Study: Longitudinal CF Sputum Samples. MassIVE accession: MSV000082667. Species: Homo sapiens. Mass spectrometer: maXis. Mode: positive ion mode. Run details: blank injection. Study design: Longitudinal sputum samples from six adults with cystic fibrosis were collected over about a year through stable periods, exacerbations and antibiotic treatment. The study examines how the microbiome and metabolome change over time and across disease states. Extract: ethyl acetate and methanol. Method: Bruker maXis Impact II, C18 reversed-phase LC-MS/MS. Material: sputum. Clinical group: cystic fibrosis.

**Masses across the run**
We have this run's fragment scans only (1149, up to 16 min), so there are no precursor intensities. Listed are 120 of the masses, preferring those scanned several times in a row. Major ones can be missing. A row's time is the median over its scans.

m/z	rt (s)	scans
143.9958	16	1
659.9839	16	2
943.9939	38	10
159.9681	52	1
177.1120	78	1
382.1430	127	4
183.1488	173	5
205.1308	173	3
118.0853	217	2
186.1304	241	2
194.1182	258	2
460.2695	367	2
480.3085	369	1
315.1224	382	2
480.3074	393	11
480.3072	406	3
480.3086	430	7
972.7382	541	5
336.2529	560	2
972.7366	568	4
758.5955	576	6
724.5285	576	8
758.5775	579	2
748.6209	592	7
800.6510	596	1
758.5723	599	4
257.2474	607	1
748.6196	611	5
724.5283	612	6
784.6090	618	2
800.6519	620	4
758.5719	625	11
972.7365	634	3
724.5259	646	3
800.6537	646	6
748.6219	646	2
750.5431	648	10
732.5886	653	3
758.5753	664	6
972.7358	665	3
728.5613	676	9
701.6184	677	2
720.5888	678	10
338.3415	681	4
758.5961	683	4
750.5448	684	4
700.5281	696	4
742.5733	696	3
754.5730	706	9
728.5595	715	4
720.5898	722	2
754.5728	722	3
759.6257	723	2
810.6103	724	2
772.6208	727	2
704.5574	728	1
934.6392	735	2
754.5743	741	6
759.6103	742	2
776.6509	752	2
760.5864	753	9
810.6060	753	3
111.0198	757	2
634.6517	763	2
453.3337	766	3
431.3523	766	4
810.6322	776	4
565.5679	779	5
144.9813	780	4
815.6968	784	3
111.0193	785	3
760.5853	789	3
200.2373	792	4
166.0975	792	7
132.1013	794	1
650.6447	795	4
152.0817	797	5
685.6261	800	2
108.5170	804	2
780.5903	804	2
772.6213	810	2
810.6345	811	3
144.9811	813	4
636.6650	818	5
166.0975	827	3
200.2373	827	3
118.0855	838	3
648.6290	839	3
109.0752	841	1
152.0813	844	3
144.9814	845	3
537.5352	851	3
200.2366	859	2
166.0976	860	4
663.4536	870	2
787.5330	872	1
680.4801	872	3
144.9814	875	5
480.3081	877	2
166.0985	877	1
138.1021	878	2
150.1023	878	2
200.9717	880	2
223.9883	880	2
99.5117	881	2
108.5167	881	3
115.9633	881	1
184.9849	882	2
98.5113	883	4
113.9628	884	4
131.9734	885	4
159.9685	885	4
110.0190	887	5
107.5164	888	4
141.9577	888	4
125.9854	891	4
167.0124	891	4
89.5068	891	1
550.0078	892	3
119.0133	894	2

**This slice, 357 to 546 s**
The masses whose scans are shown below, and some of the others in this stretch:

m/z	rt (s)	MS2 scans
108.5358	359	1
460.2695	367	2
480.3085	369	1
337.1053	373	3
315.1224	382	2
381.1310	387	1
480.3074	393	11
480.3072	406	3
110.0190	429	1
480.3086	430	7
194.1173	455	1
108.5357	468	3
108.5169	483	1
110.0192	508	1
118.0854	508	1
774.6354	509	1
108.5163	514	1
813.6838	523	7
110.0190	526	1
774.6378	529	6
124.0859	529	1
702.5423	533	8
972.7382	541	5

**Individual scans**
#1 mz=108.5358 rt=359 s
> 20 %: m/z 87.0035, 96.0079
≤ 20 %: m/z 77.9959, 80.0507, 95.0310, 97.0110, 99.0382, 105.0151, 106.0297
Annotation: No confident match or formula.

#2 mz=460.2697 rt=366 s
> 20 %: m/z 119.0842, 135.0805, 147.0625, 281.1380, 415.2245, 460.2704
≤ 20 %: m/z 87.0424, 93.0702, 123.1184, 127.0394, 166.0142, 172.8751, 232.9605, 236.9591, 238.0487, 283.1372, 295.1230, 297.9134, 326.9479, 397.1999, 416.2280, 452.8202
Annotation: No annotation.

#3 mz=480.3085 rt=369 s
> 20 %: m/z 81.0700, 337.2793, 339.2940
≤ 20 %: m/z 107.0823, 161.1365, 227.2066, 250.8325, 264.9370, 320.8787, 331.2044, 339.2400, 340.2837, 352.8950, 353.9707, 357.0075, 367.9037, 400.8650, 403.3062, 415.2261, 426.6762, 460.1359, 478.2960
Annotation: Fragment formulas: 340.2837 C20H38NO3+, 81.0700 C6H9+. Tentative composition C23H47NO7P+.

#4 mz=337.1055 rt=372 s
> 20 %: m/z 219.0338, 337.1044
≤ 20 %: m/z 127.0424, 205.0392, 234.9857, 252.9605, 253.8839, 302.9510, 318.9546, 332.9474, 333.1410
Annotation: Tentative composition C18H18NaO5+. This ion alone may not settle the call.

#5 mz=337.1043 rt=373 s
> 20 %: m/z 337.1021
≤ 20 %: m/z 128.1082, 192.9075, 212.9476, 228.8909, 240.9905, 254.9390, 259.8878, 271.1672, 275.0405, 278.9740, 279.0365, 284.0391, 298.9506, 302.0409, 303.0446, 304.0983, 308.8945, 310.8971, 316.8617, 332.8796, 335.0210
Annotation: Tentative composition C18H18NaO5+. This ion alone may not settle the call.

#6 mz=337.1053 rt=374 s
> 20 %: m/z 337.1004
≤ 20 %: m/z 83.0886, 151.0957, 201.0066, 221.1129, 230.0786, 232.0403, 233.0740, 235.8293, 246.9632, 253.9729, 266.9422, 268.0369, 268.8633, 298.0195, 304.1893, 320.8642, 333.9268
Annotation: Tentative composition C18H18NaO5+. This ion alone may not settle the call.

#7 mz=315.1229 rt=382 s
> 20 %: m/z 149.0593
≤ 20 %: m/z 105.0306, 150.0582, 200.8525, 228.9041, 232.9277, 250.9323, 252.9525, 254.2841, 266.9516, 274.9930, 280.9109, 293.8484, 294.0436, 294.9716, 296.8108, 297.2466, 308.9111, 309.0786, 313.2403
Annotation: Likely Diethylene glycol dibenzoate, O=C(OCCOCCOC(=O)c1ccccc1)c1ccccc1 (C18H18O5, [M+H]+). A better scan would help confirm this.
Structure candidates for C18H18O5 [M+H]+, most likely first: Diethylene glycol dibenzoate, O=C(OCCOCCOC(=O)c1ccccc1)c1ccccc1 (0.81); none of these (0.19)

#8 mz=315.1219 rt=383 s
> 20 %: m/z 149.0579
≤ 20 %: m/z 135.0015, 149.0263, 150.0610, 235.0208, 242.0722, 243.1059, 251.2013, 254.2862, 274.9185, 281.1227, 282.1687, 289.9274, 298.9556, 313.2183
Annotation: Likely Diethylene glycol dibenzoate, O=C(OCCOCCOC(=O)c1ccccc1)c1ccccc1 (C18H18O5, [M+H]+). A better scan would help confirm this.
Structure candidates for C18H18O5 [M+H]+, most likely first: Diethylene glycol dibenzoate, O=C(OCCOCCOC(=O)c1ccccc1)c1ccccc1 (0.81); none of these (0.19)

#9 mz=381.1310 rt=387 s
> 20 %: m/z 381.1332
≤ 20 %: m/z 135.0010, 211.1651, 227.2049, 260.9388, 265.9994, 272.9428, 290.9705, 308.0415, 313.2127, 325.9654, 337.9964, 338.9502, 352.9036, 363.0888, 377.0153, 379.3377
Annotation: The ion is C20H22NaO6+. This ion alone may not settle the call.

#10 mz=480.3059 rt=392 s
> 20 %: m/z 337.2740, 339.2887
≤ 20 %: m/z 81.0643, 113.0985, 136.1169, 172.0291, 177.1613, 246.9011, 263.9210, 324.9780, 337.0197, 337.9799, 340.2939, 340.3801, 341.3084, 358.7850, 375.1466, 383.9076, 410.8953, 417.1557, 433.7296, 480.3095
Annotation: Fragment formulas: 339.2887 C21H39O3+, 337.2740 C21H37O3+. Level 3: LPE 18:1 | C23H46NO7P | [M+H]+.

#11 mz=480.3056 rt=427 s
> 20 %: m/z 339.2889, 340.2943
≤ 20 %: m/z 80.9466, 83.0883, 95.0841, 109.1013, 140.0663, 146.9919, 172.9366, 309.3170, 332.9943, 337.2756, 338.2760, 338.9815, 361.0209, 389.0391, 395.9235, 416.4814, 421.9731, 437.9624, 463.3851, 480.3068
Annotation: Peaks explained: 339.2889 C21H39O3+, 337.2756 C21H37O3+, 309.3170 C21H41O+, 109.1013 C8H13+, 95.0841 C7H11+. LPE 18:1, C23H46NO7P, [M+H]+; lysophosphatidylethanolamine by its class-specific fragments.

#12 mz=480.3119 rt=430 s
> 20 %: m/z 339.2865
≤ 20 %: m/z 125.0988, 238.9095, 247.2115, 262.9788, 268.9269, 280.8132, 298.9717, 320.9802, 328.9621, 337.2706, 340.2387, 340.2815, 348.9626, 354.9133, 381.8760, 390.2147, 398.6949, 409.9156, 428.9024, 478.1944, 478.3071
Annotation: Tentatively the lipid LPE 18:1 (C23H46NO7P, [M+H]+). A better scan would help confirm this.

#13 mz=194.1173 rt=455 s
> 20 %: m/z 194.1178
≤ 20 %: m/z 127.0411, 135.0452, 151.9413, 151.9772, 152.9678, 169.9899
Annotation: Tentative composition C11H16NO2+. A better scan would help confirm this.

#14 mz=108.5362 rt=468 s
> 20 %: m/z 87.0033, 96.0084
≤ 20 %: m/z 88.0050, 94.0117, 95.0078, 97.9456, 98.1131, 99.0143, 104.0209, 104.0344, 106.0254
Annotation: No confident match or formula.

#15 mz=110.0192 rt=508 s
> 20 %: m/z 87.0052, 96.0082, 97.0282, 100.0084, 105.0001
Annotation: Reads as inorganic or metal-containing ion. A better scan would help confirm this.

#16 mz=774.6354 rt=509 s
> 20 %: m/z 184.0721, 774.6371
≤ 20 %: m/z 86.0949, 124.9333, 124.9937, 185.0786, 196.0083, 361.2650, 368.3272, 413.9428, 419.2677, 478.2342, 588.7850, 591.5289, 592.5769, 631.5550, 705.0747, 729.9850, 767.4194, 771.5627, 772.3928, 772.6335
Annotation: ether phosphatidylcholine; PC O-36:1; C44H88NO7P; [M+H]+.

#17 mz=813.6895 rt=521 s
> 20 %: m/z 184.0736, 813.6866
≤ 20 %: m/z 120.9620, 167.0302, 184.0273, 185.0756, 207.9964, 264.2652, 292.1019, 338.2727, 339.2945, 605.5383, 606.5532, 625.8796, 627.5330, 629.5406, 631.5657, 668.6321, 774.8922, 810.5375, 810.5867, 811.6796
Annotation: Likely formula C47H93N2O6P ([M+H]+, ion C47H94N2O6P+). Class: Sphingolipids.

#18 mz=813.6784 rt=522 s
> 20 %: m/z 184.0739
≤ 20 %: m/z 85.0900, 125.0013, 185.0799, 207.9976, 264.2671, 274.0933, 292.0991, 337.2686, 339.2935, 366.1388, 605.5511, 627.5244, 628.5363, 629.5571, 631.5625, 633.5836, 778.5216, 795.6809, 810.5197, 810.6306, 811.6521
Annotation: sphingomyelin; SM 42:2;O2; C47H93N2O6P; [M+H]+. Only the total of carbons and double bonds is known.

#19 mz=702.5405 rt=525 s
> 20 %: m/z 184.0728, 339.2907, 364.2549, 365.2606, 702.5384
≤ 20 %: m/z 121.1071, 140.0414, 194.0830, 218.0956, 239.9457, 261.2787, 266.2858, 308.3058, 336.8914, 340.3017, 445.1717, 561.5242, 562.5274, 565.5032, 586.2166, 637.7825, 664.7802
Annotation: Neutral losses: C2H8NO4P to 561.5242. Tentative composition C39H77NO7P+. Class: Glycerophospholipids.

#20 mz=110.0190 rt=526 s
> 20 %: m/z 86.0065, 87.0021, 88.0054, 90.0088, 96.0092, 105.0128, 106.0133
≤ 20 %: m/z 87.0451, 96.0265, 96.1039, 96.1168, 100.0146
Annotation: Reads as inorganic or metal-containing ion. A better scan would help confirm this.

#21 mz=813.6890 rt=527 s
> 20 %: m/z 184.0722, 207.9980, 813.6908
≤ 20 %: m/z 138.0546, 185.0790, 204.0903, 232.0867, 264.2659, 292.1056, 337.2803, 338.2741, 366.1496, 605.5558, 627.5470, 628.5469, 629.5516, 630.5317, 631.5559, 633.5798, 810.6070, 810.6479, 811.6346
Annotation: Likely formula C47H93N2O6P ([M+H]+, ion C47H94N2O6P+). Class: Sphingolipids.

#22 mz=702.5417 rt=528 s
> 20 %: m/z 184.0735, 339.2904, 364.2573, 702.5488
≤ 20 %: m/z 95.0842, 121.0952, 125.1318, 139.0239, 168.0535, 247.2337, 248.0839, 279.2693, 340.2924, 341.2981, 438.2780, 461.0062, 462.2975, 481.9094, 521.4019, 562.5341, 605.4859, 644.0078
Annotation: Tentative composition C39H77NO7P+. Class: Glycerophospholipids.

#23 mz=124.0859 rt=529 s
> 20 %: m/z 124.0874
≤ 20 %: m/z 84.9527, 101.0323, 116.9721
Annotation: The ion is C6H10N3+. A better scan would help confirm this.

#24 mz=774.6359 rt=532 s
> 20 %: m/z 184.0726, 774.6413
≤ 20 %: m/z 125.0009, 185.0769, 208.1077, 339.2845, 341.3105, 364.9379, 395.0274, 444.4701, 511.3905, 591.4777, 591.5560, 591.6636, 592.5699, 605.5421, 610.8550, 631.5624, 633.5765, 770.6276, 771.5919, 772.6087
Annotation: ether phosphatidylcholine; PC O-36:1; C44H88NO7P; [M+H]+.

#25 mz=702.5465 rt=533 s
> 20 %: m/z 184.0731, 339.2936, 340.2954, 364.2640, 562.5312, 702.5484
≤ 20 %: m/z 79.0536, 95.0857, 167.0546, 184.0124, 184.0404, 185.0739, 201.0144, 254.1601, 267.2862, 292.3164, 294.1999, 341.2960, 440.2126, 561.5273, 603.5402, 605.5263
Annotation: Neutral losses: C2H8NO4P to 561.5273. Tentative composition C39H77NO7P+. Class: Glycerophospholipids.

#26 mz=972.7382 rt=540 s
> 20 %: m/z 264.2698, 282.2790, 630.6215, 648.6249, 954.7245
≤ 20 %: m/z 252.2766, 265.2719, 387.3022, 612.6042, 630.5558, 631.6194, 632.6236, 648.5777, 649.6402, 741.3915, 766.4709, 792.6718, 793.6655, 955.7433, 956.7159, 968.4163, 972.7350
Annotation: Neutral losses: H2O to 954.7245. Fragments: 954.7245 C54H100NO12+, 630.6215 C42H80NO2+, 264.2698 C18H34N+. Probably Hex2Cer 42:2;O2, C54H101NO13, as [M+H]+.

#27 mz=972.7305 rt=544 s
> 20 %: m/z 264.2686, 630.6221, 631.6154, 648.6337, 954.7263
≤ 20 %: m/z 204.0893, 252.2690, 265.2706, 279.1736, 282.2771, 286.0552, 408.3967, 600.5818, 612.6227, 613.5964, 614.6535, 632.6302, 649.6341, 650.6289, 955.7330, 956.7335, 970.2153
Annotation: Fragment formulas: 954.7263 C54H100NO12+, 630.6221 C42H80NO2+, 264.2686 C18H34N+. Likely formula C54H101NO13 ([M+H]+, ion C54H102NO13+). Class: Sphingolipids.

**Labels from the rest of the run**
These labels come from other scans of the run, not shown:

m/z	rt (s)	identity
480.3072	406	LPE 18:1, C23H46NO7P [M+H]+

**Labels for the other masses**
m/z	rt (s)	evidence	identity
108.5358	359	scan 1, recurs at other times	not assigned (perhaps background, or a peak's tail)
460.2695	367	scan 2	not assigned
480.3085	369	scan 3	tentatively C23H47NO7P+
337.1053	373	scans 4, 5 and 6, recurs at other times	tentatively C18H18NaO5+ (perhaps background, or a peak's tail)
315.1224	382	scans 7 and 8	likely Diethylene glycol dibenzoate, C18H18O5 [M+H]+, usually a lab contaminant
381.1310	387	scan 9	probably C20H22NaO6+
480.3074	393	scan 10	LPE 18:1, C23H46NO7P [M+H]+
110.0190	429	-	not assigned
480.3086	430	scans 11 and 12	LPE 18:1, C23H46NO7P [M+H]+
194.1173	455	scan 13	tentatively C11H16NO2+
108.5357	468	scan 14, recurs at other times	not assigned (perhaps background, or a peak's tail)
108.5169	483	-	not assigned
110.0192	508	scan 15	probably an inorganic or metal-containing ion
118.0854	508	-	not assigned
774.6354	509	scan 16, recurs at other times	PC O-36:1, C44H88NO7P [M+H]+ (perhaps background, or a peak's tail)
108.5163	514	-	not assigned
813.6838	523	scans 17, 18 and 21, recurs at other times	SM 42:2;O2, C47H93N2O6P [M+H]+ (perhaps background, or a peak's tail)
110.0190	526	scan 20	probably an inorganic or metal-containing ion
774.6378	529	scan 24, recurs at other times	PC O-36:1, C44H88NO7P [M+H]+ (perhaps background, or a peak's tail)
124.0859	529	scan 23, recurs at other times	probably C6H10N3+ (perhaps background, or a peak's tail)
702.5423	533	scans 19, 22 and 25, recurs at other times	tentatively C39H77NO7P+ (perhaps background, or a peak's tail)
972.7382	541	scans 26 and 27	likely Hex2Cer 42:2;O2, C54H101NO13 [M+H]+